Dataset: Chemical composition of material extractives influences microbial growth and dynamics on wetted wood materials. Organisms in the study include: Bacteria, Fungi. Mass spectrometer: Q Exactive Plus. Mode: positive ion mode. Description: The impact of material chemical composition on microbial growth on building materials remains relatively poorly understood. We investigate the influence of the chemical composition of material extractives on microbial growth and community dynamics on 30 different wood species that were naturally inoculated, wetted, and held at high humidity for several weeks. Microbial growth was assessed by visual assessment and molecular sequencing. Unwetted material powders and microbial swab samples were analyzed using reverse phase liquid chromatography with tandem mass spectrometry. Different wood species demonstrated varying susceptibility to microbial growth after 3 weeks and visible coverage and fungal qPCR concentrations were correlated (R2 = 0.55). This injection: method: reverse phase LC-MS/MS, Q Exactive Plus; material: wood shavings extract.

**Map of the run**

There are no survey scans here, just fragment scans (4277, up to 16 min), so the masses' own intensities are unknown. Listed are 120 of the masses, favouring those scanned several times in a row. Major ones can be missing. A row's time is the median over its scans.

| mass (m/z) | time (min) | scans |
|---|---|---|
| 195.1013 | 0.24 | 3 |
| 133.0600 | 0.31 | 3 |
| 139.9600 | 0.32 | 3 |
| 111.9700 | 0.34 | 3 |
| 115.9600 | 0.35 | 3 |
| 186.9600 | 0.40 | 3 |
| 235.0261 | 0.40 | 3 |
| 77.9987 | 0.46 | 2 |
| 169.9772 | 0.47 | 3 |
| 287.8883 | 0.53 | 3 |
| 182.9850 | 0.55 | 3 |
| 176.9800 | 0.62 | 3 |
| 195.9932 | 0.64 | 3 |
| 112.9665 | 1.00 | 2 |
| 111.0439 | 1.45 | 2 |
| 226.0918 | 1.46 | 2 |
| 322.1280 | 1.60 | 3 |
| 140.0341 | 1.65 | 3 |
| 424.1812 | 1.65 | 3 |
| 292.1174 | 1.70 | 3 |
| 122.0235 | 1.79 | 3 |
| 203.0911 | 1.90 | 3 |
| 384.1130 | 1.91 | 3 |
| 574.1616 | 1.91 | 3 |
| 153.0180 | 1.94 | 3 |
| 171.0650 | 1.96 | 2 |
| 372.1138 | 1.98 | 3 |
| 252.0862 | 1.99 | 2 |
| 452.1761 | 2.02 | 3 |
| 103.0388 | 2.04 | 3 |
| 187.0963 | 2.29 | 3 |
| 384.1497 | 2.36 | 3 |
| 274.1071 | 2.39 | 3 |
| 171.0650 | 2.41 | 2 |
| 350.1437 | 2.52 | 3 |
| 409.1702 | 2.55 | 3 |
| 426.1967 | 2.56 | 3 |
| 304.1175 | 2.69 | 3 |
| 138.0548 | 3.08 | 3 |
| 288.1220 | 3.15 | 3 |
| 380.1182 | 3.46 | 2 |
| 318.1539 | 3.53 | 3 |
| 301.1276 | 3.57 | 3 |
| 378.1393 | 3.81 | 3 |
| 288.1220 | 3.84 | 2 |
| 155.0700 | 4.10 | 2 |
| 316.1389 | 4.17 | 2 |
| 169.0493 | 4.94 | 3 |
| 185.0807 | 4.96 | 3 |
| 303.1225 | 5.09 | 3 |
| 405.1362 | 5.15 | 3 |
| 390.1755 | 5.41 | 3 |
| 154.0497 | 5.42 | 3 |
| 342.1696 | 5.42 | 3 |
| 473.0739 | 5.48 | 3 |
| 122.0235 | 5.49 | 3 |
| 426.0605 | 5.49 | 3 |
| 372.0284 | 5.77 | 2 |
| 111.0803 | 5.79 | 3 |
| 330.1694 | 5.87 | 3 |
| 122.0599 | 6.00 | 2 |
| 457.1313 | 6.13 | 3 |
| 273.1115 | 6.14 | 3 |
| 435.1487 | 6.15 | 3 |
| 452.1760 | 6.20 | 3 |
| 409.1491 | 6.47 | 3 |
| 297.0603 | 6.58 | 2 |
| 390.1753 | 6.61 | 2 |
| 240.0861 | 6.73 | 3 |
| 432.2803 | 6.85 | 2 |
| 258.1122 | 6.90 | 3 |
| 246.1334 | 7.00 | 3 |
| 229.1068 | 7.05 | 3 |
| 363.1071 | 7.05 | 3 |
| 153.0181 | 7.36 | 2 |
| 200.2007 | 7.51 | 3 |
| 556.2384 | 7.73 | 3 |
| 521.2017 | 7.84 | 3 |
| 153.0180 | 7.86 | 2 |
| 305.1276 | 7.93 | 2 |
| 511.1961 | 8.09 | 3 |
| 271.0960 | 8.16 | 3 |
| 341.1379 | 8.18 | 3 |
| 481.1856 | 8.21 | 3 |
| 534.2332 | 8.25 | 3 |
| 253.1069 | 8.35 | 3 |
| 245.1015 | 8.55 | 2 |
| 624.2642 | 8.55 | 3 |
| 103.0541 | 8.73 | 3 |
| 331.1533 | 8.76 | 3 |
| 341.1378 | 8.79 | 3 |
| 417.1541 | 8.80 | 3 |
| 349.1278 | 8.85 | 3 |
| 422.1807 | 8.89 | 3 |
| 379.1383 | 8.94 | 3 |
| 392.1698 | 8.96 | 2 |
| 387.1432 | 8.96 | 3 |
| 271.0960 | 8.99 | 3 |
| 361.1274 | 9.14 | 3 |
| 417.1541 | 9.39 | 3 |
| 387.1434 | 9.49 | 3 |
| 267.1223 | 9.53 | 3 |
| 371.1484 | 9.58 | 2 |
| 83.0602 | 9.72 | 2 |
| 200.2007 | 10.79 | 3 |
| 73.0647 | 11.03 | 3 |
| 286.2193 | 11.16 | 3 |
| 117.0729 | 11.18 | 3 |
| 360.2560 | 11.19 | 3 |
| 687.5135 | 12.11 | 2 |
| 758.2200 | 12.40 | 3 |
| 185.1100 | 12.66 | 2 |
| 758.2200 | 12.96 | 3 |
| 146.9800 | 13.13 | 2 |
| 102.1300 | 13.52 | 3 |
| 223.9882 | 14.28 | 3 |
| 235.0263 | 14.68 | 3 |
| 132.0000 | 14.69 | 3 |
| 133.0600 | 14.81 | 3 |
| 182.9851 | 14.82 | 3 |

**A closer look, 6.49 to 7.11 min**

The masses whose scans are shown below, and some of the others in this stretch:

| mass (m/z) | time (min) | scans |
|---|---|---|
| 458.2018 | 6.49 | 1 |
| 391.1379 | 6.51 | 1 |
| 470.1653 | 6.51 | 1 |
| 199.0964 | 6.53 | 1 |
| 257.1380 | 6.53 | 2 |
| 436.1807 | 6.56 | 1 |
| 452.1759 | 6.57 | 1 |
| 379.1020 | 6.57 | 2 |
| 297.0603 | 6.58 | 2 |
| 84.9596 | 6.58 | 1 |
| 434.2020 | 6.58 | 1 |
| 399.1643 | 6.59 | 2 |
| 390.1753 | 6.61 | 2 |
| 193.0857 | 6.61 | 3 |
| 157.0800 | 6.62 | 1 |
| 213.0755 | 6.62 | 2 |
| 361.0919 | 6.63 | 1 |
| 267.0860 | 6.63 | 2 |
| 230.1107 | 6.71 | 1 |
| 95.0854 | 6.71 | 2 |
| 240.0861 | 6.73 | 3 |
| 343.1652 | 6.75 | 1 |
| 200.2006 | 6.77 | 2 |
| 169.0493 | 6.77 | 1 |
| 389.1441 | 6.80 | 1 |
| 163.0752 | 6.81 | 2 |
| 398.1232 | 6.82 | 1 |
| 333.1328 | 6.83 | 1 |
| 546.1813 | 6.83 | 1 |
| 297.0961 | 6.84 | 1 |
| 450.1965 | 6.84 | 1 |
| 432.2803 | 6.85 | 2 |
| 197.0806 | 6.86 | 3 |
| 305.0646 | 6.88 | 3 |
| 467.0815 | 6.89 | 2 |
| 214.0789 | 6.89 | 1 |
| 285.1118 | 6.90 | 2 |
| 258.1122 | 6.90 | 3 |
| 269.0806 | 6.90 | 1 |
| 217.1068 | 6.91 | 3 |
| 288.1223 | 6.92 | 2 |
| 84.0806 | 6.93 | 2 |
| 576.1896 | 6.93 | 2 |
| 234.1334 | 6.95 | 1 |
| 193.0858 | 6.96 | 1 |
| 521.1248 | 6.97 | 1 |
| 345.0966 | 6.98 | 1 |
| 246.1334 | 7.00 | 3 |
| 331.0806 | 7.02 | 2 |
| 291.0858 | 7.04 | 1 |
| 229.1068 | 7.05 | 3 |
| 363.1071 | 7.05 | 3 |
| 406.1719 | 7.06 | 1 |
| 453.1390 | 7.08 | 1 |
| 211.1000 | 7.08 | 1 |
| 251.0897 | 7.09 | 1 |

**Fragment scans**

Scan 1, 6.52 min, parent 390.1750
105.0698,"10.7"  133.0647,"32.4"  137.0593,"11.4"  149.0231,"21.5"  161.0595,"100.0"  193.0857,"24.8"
C17H28NO9+; most likely C17H24O9 as [M+NH4]+. No structure assigned. Confidence 0.96.
Candidates for C17H24O9 [M+NH4]+, with the chance of each: Syringin, COc1cc(C=CCO)cc(OC)c1OC1OC(CO)C(O)C(O)C1O 0.14; not listed 0.86
Fragment ions: 193.0857 C11H13O3+; 161.0595 C10H9O2+; 149.0231 C8H5O3+; 137.0593 C8H9O2+; 133.0647 C9H9O+; 105.0698 C8H9+

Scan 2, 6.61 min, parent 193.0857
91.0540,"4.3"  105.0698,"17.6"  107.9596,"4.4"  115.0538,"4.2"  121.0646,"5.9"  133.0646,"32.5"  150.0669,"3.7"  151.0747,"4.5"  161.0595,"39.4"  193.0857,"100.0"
Composition C11H13O3+; not identified further. Confidence 1.00.
Fragment ions: 193.0857 precursor; 161.0595 C10H9O2+ (CH4O lost); 151.0747 C9H11O2+ (C2H2O lost); 133.0646 C9H9O+ (C2H4O2 lost); 121.0646 C8H9O+ (C3H4O2 lost); 115.0538 C9H7+ (C2H6O3 lost); 105.0698 C8H9+ (C3H4O3 lost); 91.0540 C7H7+

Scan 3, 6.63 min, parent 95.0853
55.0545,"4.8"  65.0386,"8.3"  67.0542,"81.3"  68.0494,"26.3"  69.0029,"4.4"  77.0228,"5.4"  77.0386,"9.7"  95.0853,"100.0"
Composition C7H11+; not identified further. Confidence 1.00.
Fragment ions: 95.0853 precursor; 67.0542 C5H7+ (C2H4 lost); 65.0386 C5H5+ (C2H6 lost); 55.0545 C4H7+ (C3H4 lost)

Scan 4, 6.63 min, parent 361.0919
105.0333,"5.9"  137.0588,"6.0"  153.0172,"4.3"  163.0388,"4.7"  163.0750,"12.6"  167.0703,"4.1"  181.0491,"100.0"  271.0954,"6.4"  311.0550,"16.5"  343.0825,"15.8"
Composition C18H17O8+; not identified further. Confidence 1.00.
Fragment ions: 311.0550 C17H11O6+; 271.0954 C16H15O4+ (C2H2O4 lost); 181.0491 C9H9O4+; 167.0703 C9H11O3+; 163.0750 C10H11O2+; 163.0388 C9H7O3+; 153.0172 C7H5O4+; 137.0588 C8H9O2+; 105.0333 C7H5O+

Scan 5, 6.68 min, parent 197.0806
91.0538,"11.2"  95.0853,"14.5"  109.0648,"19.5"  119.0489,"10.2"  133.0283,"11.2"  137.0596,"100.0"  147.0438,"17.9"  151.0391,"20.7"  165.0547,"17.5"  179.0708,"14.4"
Composition C10H13O4+; not identified further. Confidence 1.00.
Fragment ions: 179.0708 C10H11O3+ (H2O lost); 165.0547 C9H9O3+ (CH4O lost); 151.0391 C8H7O3+ (C2H6O lost); 147.0438 C9H7O2+; 137.0596 C8H9O2+ (C2H4O2 lost); 133.0283 C8H5O2+; 119.0489 C8H7O+ (C2H6O3 lost); 109.0648 C7H9O+ (C3H4O3 lost); 95.0853 C7H11+; 91.0538 C7H7+

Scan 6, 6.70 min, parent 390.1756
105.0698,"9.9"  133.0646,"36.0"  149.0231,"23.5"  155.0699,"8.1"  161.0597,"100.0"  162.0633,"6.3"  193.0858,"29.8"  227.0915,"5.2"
C17H28NO9+; most likely C17H24O9 as [M+NH4]+. No structure assigned. Confidence 0.96.
Candidates for C17H24O9 [M+NH4]+, with the chance of each: Syringin, COc1cc(C=CCO)cc(OC)c1OC1OC(CO)C(O)C(O)C1O 0.14; not listed 0.86
Fragment ions: 227.0915 C11H15O5+; 193.0858 C11H13O3+; 161.0597 C10H9O2+; 155.0699 C8H11O3+; 149.0231 C8H5O3+; 133.0646 C9H9O+; 105.0698 C8H9+

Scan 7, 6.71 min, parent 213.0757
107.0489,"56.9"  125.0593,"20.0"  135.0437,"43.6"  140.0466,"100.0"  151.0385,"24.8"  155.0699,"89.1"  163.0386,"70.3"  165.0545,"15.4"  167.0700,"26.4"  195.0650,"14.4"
Composition C10H13O5+; not identified further. Confidence 1.00.
Fragment ions: 195.0650 C10H11O4+ (H2O lost); 167.0700 C9H11O3+ (CH2O2 lost); 165.0545 C9H9O3+ (CH4O2 lost); 163.0386 C9H7O3+; 155.0699 C8H11O3+ (C2H2O2 lost); 151.0385 C8H7O3+ (C2H6O2 lost); 140.0466 C7H8O3+•; 135.0437 C8H7O2+ (C2H6O3 lost); 125.0593 C7H9O2+ (C3H4O3 lost); 107.0489 C7H7O+

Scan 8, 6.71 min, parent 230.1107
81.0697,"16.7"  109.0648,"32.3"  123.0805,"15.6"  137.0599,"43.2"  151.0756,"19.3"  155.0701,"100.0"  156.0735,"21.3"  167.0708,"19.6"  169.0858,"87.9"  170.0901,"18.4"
C11H17O5+; most likely C11H16O5 as [M+H]+. No structure assigned. The selected precursor is its M+1 isotope peak. Confidence 0.87.

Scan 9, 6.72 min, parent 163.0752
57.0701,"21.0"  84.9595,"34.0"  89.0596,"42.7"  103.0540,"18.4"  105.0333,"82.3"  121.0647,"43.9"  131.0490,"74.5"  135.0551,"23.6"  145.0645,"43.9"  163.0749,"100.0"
Composition C10H11O2+; not identified further. Confidence 1.00.
Fragment ions: 163.0749 precursor; 145.0645 C10H9O+ (H2O lost); 131.0490 C9H7O+ (CH4O lost); 121.0647 C8H9O+ (C2H2O lost); 105.0333 C7H5O+ (C3H6O lost); 103.0540 C8H7+ (C2H4O2 lost)

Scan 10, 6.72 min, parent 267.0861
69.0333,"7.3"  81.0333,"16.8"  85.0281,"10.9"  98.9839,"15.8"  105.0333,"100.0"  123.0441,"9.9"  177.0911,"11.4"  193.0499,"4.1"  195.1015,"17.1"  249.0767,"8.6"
Composition C13H15O6+; not identified further. Confidence 1.00. Likely class: Benzene and substituted derivatives.
Candidates, with the chance of each: vacciniin, O=C(OCC1OC(O)C(O)C(O)C1O)c1ccccc1 as [M+H-H2O]+ 0.38; O=C(OC1C(CO)OC(O)C(O)C1O)c1ccccc1 as [M+H-H2O]+ 0.04; O=C(OC1C(O)C2COC(O2)C1O)c1ccccc1 as [M+H]+ 0.03; O=C(OC1C2OCC(O2)C(O)C1O)c1ccccc1 as [M+H]+ 0.03; O=C(OC1C2COC(O2)C(O)C1O)c1ccccc1 as [M+H]+ 0.03; not listed 0.49
Fragment ions: 195.1015 C11H15O3+ (C2O3 lost); 193.0499 C10H9O4+ (C3H6O2 lost); 177.0911 C11H13O2+ (C2H2O4 lost); 123.0441 C7H7O2+; 105.0333 C7H5O+; 85.0281 C4H5O2+; 81.0333 C5H5O+; 69.0333 C4H5O+

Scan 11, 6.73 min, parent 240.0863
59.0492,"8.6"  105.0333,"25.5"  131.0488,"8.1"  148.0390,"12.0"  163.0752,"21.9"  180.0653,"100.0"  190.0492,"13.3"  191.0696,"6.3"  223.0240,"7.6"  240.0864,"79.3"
Best ion formula, uncertain: C11H14NO5+. Confidence 0.67.
Fragment ions: 240.0864 precursor; 190.0492 C10H8NO3+; 180.0653 C9H10NO3+ (C2H4O2 lost); 163.0752 C10H11O2+ (CH3NO3 lost); 148.0390 C8H6NO2+ (C3H8O3 lost); 131.0488 C9H7O+; 105.0333 C7H5O+; 59.0492 C3H7O+

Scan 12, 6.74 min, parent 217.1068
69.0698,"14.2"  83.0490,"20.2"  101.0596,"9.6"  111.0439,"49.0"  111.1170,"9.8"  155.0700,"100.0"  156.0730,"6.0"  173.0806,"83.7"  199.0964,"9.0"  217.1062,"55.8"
Composition C10H17O5+; not identified further. Confidence 0.99.
Fragment ions: 217.1062 precursor; 199.0964 C10H15O4+ (H2O lost); 173.0806 C8H13O4+ (C2H4O lost); 155.0700 C8H11O3+ (C2H6O2 lost); 111.1170 C8H15+; 111.0439 C6H7O2+; 101.0596 C5H9O2+; 83.0490 C5H7O+; 69.0698 C5H9+

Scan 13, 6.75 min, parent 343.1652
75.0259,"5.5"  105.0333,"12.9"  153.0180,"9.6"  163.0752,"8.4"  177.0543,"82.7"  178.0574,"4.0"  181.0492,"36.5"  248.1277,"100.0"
C19H23N2O4+; most likely C19H22N2O4 as [M+H]+. No structure assigned. Confidence 0.94.
Fragment ions: 248.1277 C14H18NO3+ (C5H5NO lost); 181.0492 C9H9O4+; 177.0543 C10H9O3+; 163.0752 C10H11O2+; 153.0180 C7H5O4+; 105.0333 C7H5O+

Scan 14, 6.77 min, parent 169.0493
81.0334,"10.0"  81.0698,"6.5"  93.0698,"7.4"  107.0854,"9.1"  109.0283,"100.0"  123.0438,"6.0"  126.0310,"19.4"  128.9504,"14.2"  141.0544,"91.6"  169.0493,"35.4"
C8H9O4+; most likely C8H8O4 as [M+H]+. No structure assigned. Confidence 0.98.
Candidates for C8H8O4 [M+H]+, with the chance of each: 2,6-Dimethoxyquinone, COC1=CC(=O)C=C(OC)C1=O 0.16; 2,5-Dimethoxy-1,4-benzoquinone, COC1=CC(=O)C(OC)=CC1=O 0.10; 4,5-dimethoxycyclohexa-3,5-diene-1,2-dione, COC1=CC(=O)C(=O)C=C1OC 0.04; 3,5-dimethoxycyclohexa-3,5-diene-1,2-dione, COC1=CC(=O)C(=O)C(OC)=C1 0.04; not listed 0.66
Fragment ions: 169.0493 precursor; 141.0544 C7H9O3+ (CO lost); 126.0310 C6H6O3+•; 123.0438 C7H7O2+ (CH2O2 lost); 109.0283 C6H5O2+ (C2H4O2 lost); 81.0698 C6H9+ (C2O4 lost); 81.0334 C5H5O+ (C3H4O3 lost)

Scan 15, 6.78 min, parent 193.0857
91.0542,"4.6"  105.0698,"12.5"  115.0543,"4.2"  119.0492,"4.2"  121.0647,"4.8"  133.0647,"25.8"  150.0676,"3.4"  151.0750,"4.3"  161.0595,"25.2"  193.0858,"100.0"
Composition C11H13O3+; not identified further. Confidence 1.00. Likely class: Phenols.
Fragment ions: 193.0858 precursor; 161.0595 C10H9O2+ (CH4O lost); 151.0750 C9H11O2+ (C2H2O lost); 150.0676 C9H10O2+•; 133.0647 C9H9O+ (C2H4O2 lost); 121.0647 C8H9O+ (C3H4O2 lost); 119.0492 C8H7O+ (C3H6O2 lost); 115.0543 C9H7+ (C2H6O3 lost); 105.0698 C8H9+ (C3H4O3 lost); 91.0542 C7H7+

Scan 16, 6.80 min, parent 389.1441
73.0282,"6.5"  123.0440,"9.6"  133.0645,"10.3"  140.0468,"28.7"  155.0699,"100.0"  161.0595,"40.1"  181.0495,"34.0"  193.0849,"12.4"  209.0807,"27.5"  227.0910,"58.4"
[M+H]+ of C17H24O10; a weak lead is COc1cc(C(=O)CCOC2OC(CO)C(O)C(O)C2O)cc(OC)c1O or something close to it. Confidence 0.51.
Candidates for C17H24O10 [M+H]+, with the chance of each: COc1cc(C(=O)CCOC2OC(CO)C(O)C(O)C2O)cc(OC)c1O 0.21; not listed 0.79
Fragment ions: 227.0910 C11H15O5+; 209.0807 C11H13O4+; 193.0849 C11H13O3+; 181.0495 C9H9O4+; 161.0595 C10H9O2+; 155.0699 C8H11O3+; 140.0468 C7H8O3+•; 133.0645 C9H9O+; 123.0440 C7H7O2+; 73.0282 C3H5O2+

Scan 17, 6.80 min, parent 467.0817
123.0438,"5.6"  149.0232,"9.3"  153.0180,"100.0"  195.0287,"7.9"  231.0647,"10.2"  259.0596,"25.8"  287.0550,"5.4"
Best ion formula, uncertain: C20H19O13+. Confidence 0.87.
Fragment ions: 287.0550 C15H11O6+; 259.0596 C14H11O5+; 231.0647 C13H11O4+; 195.0287 C9H7O5+; 153.0180 C7H5O4+; 149.0232 C8H5O3+; 123.0438 C7H7O2+

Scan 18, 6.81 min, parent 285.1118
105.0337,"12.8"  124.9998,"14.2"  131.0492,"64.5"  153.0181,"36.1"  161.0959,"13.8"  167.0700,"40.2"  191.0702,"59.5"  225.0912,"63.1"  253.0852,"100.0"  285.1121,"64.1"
Composition C17H17O4+; not identified further. Confidence 1.00.
Fragment ions: 285.1121 precursor; 253.0852 C16H13O3+ (CH4O lost); 225.0912 C15H13O2+ (C2H4O2 lost); 191.0702 C11H11O3+ (C6H6O lost); 167.0700 C9H11O3+; 161.0959 C11H13O+; 153.0181 C7H5O4+; 131.0492 C9H7O+; 105.0337 C7H5O+

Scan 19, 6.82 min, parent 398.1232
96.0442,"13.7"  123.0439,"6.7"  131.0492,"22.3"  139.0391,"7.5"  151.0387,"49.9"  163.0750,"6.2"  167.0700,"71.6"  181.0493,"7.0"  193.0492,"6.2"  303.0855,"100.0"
Best ion formula, uncertain: C21H20NO7+. This ion alone may not settle the call. Confidence 0.66.
Fragment ions: 303.0855 C16H15O6+ (C5H5NO lost); 193.0492 C10H9O4+; 181.0493 C9H9O4+; 167.0700 C9H11O3+; 163.0750 C10H11O2+; 151.0387 C8H7O3+; 139.0391 C7H7O3+; 131.0492 C9H7O+; 123.0439 C7H7O2+; 96.0442 C5H6NO+

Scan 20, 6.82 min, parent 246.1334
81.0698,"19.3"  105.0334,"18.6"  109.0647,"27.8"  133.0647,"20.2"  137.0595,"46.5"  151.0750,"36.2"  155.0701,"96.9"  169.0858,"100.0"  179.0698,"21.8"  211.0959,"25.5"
C11H20NO5+; most likely C11H16O5 as [M+NH4]+. No structure assigned. Confidence 0.99.
Fragment ions: 211.0959 C11H15O4+ (H2O + NH3 lost); 179.0698 C10H11O3+; 169.0858 C9H13O3+ (C2H7NO2 lost); 155.0701 C8H11O3+ (C3H9NO2 lost); 151.0750 C9H11O2+; 137.0595 C8H9O2+; 133.0647 C9H9O+; 109.0647 C7H9O+; 105.0334 C7H5O+; 81.0698 C6H9+

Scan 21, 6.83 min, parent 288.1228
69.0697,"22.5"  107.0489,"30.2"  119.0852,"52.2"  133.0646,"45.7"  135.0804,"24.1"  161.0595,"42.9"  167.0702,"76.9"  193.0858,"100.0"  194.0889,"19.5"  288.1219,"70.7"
Best ion formula, uncertain: C16H18NO4+. Confidence 0.51.
Fragment ions: 288.1219 precursor; 193.0858 C11H13O3+ (C5H5NO lost); 167.0702 C9H11O3+; 161.0595 C10H9O2+; 135.0804 C9H11O+; 133.0646 C9H9O+; 119.0852 C9H11+; 107.0489 C7H7O+; 69.0697 C5H9+

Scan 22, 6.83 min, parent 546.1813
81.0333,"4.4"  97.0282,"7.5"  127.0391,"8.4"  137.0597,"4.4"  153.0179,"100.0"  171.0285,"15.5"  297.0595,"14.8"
C23H32NO14+; most likely C23H28O14 as [M+NH4]+. No structure assigned. Confidence 0.97.
Candidates for C23H28O14 [M+NH4]+, with the chance of each: Debenzoylgalloylpaeoniflorin, CC12CC3(O)OC(O1)C1(CO)C3CC21OC1OC(COC(=O)c2cc(O)c(O)c(O)c2)C(O)C(O)C1O 0.19; COc1cc(C(O)C(CO)OC2OC(COC(=O)c3cc(O)c(O)c(O)c3)C(O)C(O)C2O)ccc1O 0.13; COc1ccc(C(O)C(O)CO)cc1OC1OC(COC(=O)c2cc(O)c(O)c(O)c2)C(O)C(O)C1O 0.06; CC12CC(O)C3CC1(OC1OC(COC(=O)c4cc(O)c(O)c(O)c4)C(O)C(O)C1O)C3(CO)C(=O)O2 0.05; COc1cc(C(O)C(O)CO)ccc1OC1OC(COC(=O)c2cc(O)c(O)c(O)c2)C(O)C(O)C1O (in silico) 0.04; not listed 0.53
Fragment ions: 297.0595 C13H13O8+; 171.0285 C7H7O5+; 153.0179 C7H5O4+; 137.0597 C8H9O2+; 127.0391 C6H7O3+; 97.0282 C5H5O2+; 81.0333 C5H5O+

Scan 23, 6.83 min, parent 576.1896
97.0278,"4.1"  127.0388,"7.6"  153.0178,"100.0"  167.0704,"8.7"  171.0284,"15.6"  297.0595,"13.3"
C24H34NO15+; most likely C24H30O15 as [M+NH4]+. No structure assigned. Confidence 0.82.
Candidates for C24H30O15 [M+NH4]+, with the chance of each: COc1cc(C(O)C(CO)OC2OC(COC(=O)c3cc(O)c(O)c(O)c3)C(O)C(O)C2O)cc(OC)c1O (in silico) 0.09; COc1cc(C(O)C(O)CO)cc(OC)c1OC1OC(COC(=O)c2cc(O)c(O)c(O)c2)C(O)C(O)C1O (in silico) 0.03; not listed 0.88
Fragment ions: 297.0595 C13H13O8+; 171.0284 C7H7O5+; 167.0704 C9H11O3+; 153.0178 C7H5O4+; 127.0388 C6H7O3+; 97.0278 C5H5O2+

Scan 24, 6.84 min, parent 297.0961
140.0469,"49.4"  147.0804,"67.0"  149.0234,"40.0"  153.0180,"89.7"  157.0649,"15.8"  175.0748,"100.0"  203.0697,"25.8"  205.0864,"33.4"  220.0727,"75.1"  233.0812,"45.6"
Best ion formula, uncertain: C14H17O7+. Confidence 0.81.
Fragment ions: 233.0812 C13H13O4+ (CH2O2 + H2O lost); 220.0727 C12H12O4+•; 205.0864 C12H13O3+ (C2H4O4 lost); 203.0697 C12H11O3+ (C2H6O4 lost); 175.0748 C11H11O2+; 157.0649 C11H9O+; 153.0180 C7H5O4+; 149.0234 C8H5O3+; 147.0804 C10H11O+; 140.0469 C7H8O3+•

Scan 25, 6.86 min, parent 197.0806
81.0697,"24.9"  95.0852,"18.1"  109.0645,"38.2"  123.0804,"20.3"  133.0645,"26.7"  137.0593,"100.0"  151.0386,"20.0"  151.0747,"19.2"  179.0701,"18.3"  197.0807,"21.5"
Composition C10H13O4+; not identified further. Confidence 1.00.
Fragment ions: 197.0807 precursor; 179.0701 C10H11O3+ (H2O lost); 151.0747 C9H11O2+ (CH2O2 lost); 151.0386 C8H7O3+ (C2H6O lost); 137.0593 C8H9O2+ (C2H4O2 lost); 133.0645 C9H9O+ (CH2O2 + H2O lost); 123.0804 C8H11O+ (C2H2O3 lost); 109.0645 C7H9O+ (C3H4O3 lost); 95.0852 C7H11+; 81.0697 C6H9+

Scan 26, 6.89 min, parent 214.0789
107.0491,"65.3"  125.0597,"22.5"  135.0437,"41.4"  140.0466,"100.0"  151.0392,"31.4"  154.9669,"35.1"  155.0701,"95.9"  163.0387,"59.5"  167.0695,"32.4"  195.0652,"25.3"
C10H13O5+; most likely C10H12O5 as [M+H]+. No structure assigned. The selected precursor is its M+1 isotope peak. Confidence 0.92.

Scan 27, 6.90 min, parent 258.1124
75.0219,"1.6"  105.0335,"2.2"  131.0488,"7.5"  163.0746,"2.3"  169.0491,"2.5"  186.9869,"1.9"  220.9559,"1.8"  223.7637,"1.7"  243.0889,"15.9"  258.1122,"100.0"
Composition C15H16NO3+; not identified further. Confidence 0.98.
Fragment ions: 258.1122 precursor; 243.0889 C14H13NO3+•; 163.0746 C10H11O2+ (C5H5NO lost); 131.0488 C9H7O+; 105.0335 C7H5O+

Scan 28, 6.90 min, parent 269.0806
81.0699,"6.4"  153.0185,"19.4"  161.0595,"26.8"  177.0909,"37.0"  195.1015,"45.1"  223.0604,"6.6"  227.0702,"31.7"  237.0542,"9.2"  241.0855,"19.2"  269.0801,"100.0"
Composition C16H13O4+; not identified further.

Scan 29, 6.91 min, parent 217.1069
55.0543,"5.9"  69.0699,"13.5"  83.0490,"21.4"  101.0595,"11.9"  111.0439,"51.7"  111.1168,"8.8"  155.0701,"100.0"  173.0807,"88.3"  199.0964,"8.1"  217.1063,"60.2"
Composition C10H17O5+; not identified further. Confidence 0.99.
Fragment ions: 217.1063 precursor; 199.0964 C10H15O4+ (H2O lost); 173.0807 C8H13O4+ (C2H4O lost); 155.0701 C8H11O3+ (C2H6O2 lost); 111.1168 C8H15+; 111.0439 C6H7O2+; 101.0595 C5H9O2+; 83.0490 C5H7O+; 69.0699 C5H9+; 55.0543 C4H7+

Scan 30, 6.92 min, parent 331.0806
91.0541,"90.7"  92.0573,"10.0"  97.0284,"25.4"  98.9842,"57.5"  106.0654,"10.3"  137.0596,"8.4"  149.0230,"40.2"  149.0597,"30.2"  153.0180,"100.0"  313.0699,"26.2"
Composition C17H15O7+; not identified further. Confidence 1.00.
Fragment ions: 313.0699 C17H13O6+ (H2O lost); 153.0180 C7H5O4+; 149.0597 C9H9O2+; 149.0230 C8H5O3+; 137.0596 C8H9O2+; 97.0284 C5H5O2+; 91.0541 C7H7+

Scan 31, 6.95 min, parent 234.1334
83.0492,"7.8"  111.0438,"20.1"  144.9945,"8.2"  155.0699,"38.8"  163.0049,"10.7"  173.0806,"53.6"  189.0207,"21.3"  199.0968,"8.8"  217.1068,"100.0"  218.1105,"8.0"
Composition C10H20NO5+; not identified further. Confidence 1.00.
Fragment ions: 217.1068 C10H17O5+ (NH3 lost); 199.0968 C10H15O4+ (H2O + NH3 lost); 173.0806 C8H13O4+ (C2H7NO lost); 155.0699 C8H11O3+; 111.0438 C6H7O2+; 83.0492 C5H7O+

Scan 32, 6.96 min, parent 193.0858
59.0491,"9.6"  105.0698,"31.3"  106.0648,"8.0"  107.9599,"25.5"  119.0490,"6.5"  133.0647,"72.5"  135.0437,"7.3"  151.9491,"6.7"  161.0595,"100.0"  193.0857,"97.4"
Composition C11H13O3+; not identified further. Confidence 1.00. Likely class: Phenols.
Fragment ions: 193.0857 precursor; 161.0595 C10H9O2+ (CH4O lost); 135.0437 C8H7O2+ (C3H6O lost); 133.0647 C9H9O+ (C2H4O2 lost); 119.0490 C8H7O+ (C3H6O2 lost); 105.0698 C8H9+ (C3H4O3 lost); 59.0491 C3H7O+

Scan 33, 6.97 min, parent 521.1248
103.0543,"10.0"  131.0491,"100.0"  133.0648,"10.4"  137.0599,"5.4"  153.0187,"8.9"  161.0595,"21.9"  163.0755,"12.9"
Low-mass fragments fit 137.0599 C8H9O2+, 103.0543 C8H7+.

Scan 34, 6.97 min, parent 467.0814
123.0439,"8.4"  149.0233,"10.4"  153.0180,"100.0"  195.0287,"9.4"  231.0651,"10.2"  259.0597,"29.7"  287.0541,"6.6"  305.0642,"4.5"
Best ion formula, uncertain: C20H19O13+. Confidence 0.87.
Fragment ions: 305.0642 C15H13O7+; 287.0541 C15H11O6+; 259.0597 C14H11O5+; 231.0651 C13H11O4+; 195.0287 C9H7O5+; 153.0180 C7H5O4+; 149.0233 C8H5O3+; 123.0439 C7H7O2+

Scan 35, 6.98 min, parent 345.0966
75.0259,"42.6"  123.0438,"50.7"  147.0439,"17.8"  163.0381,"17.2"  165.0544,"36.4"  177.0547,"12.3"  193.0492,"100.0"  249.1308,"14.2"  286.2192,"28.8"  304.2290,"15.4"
C18H17O7+; most likely C18H16O7 as [M+H]+. No structure assigned. Confidence 0.84.
Fragment ions: 193.0492 C10H9O4+; 177.0547 C10H9O3+; 165.0544 C9H9O3+; 163.0381 C9H7O3+; 147.0439 C9H7O2+; 123.0438 C7H7O2+

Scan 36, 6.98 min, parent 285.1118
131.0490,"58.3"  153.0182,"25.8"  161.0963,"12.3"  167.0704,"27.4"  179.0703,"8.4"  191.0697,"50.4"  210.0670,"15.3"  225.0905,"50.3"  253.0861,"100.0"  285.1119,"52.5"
Composition C17H17O4+; not identified further. Confidence 1.00.
Fragment ions: 285.1119 precursor; 253.0861 C16H13O3+ (CH4O lost); 225.0905 C15H13O2+ (C2H4O2 lost); 210.0670 C14H10O2+•; 191.0697 C11H11O3+ (C6H6O lost); 179.0703 C10H11O3+; 167.0704 C9H11O3+; 161.0963 C11H13O+; 153.0182 C7H5O4+; 131.0490 C9H7O+

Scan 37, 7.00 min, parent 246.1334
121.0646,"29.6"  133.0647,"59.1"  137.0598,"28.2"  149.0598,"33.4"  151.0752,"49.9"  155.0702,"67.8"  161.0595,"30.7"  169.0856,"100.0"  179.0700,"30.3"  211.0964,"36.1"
C11H20NO5+; most likely C11H16O5 as [M+NH4]+. No structure assigned. Confidence 0.99.
Fragment ions: 211.0964 C11H15O4+ (H2O + NH3 lost); 179.0700 C10H11O3+; 169.0856 C9H13O3+ (C2H7NO2 lost); 161.0595 C10H9O2+; 155.0702 C8H11O3+ (C3H9NO2 lost); 151.0752 C9H11O2+; 149.0598 C9H9O2+; 137.0598 C8H9O2+; 133.0647 C9H9O+; 121.0646 C8H9O+

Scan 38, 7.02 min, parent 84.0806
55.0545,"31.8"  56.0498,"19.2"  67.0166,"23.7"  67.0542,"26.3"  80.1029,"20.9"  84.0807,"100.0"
Composition C5H10N+; not identified further. Confidence 1.00.
Fragment ions: 84.0807 precursor; 67.0542 C5H7+ (NH3 lost); 56.0498 C3H6N+ (C2H4 lost); 55.0545 C4H7+ (CH3N lost)

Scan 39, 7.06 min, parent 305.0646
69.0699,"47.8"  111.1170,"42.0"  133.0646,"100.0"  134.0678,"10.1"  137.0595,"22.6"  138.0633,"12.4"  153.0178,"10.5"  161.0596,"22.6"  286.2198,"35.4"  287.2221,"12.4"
Composition C15H13O7+; not identified further. This scan alone may not settle the call.

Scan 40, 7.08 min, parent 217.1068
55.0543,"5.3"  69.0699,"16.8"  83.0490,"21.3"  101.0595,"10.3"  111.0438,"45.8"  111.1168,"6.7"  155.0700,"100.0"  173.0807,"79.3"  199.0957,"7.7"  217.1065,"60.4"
Tentatively Lactone G (AA-DEG), O=C1CCCCC(=O)OCCOCCO1 (C10H16O5, [M+H]+). Confidence 0.62.
Candidates for C10H16O5 [M+H]+, with the chance of each: Lactone G (AA-DEG), O=C1CCCCC(=O)OCCOCCO1 0.62; not listed 0.38
Fragment ions: 217.1065 precursor; 199.0957 C10H15O4+ (H2O lost); 173.0807 C8H13O4+ (C2H4O lost); 155.0700 C8H11O3+ (C2H6O2 lost); 111.1168 C8H15+; 111.0438 C6H7O2+; 101.0595 C5H9O2+; 83.0490 C5H7O+; 69.0699 C5H9+; 55.0543 C4H7+

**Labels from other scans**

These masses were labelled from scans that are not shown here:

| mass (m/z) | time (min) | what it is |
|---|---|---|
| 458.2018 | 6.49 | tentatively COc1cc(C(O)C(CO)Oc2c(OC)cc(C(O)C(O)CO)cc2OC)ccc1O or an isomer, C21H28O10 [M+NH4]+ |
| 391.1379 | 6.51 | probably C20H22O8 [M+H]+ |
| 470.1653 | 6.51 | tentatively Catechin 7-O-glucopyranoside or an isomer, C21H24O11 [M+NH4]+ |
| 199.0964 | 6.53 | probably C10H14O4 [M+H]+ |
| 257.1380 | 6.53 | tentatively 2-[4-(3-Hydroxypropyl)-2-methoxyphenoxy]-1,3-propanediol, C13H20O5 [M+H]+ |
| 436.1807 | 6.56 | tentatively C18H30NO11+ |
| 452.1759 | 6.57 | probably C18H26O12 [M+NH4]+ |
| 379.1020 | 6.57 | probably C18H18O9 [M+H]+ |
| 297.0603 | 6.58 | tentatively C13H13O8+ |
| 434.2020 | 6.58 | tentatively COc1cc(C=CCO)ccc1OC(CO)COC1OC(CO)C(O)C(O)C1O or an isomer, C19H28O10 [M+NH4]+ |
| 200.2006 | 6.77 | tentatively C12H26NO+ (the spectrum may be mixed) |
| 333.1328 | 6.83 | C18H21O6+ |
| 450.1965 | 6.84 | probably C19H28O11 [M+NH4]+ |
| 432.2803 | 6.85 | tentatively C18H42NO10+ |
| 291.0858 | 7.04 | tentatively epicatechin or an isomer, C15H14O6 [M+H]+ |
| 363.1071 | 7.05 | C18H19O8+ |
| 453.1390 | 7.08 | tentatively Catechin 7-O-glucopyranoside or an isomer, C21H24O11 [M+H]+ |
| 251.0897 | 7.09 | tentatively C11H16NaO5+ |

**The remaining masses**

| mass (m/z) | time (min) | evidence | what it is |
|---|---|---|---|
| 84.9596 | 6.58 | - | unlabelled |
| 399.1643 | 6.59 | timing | probably [M+H-H2O]+ of the molecule that gives 434.2020 (tentatively COc1cc(C=CCO)ccc1OC(CO)COC1OC(CO)C(O)C(O)C1O or an isomer) |
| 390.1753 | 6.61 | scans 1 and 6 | probably C17H24O9 [M+NH4]+ |
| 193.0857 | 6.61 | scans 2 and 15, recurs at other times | C11H13O3+ (perhaps background, or a peak's tail) |
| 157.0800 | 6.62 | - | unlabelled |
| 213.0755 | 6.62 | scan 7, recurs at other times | C10H13O5+ (perhaps background, or a peak's tail) |
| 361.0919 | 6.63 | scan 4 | C18H17O8+ |
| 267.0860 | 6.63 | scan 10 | C13H15O6+ |
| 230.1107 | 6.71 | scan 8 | perhaps an isotope peak of C11H17O5+ |
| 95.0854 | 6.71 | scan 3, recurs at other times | C7H11+ (perhaps background, or a peak's tail) |
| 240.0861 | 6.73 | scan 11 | tentatively C11H14NO5+ |
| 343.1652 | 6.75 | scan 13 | probably C19H22N2O4 [M+H]+ |
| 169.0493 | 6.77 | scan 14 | probably C8H8O4 [M+H]+ |
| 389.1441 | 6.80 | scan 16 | tentatively COc1cc(C(=O)CCOC2OC(CO)C(O)C(O)C2O)cc(OC)c1O or an isomer, C17H24O10 [M+H]+ |
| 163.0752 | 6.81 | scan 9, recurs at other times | C10H11O2+ (perhaps background, or a peak's tail) |
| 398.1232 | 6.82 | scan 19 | tentatively C21H20NO7+ |
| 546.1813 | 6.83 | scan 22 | probably C23H28O14 [M+NH4]+ |
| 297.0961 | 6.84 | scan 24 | tentatively C14H17O7+ |
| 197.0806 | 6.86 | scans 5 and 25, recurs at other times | C10H13O4+ (perhaps background, or a peak's tail) |
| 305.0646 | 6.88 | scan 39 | probably C15H13O7+ |
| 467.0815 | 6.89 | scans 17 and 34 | tentatively C20H19O13+ |
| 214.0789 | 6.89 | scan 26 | perhaps an isotope peak of C10H13O5+ |
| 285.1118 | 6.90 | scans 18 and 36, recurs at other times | C17H17O4+ (perhaps background, or a peak's tail) |
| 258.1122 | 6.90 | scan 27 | C15H16NO3+ |
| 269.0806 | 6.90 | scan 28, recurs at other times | probably C16H13O4+ (perhaps background, or a peak's tail) |
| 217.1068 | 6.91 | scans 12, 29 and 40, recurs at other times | tentatively Lactone G (AA-DEG), C10H16O5 [M+H]+, usually a lab contaminant (perhaps background, or a peak's tail) |
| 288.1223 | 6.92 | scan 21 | tentatively C16H18NO4+ |
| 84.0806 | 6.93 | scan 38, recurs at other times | C5H10N+ (perhaps background, or a peak's tail) |
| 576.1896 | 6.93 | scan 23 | probably C24H30O15 [M+NH4]+ |
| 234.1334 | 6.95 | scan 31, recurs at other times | C10H20NO5+ (perhaps background, or a peak's tail) |
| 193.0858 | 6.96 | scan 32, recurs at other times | C11H13O3+ (perhaps background, or a peak's tail) |
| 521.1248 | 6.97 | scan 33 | unlabelled |
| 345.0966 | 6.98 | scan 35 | probably C18H16O7 [M+H]+ |
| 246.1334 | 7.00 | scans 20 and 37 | probably C11H16O5 [M+NH4]+ |
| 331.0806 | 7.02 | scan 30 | C17H15O7+ |
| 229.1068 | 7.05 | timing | probably [M+H]+ of the molecule that gives 246.1334 (C11H16O5) |
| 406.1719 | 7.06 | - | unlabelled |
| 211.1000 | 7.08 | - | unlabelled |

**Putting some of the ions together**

- At 6.58 min, 2 masses probably come from one molecule, tentatively COc1cc(C=CCO)ccc1OC(CO)COC1OC(CO)C(O)C(O)C1O or an isomer (C19H28O10): 434.2020 [M+NH4]+ and 399.1643 [M+H-H2O]+.
- At 7.00 min, 2 masses probably come from one molecule, C11H16O5: 246.1334 [M+NH4]+ and 229.1068 [M+H]+.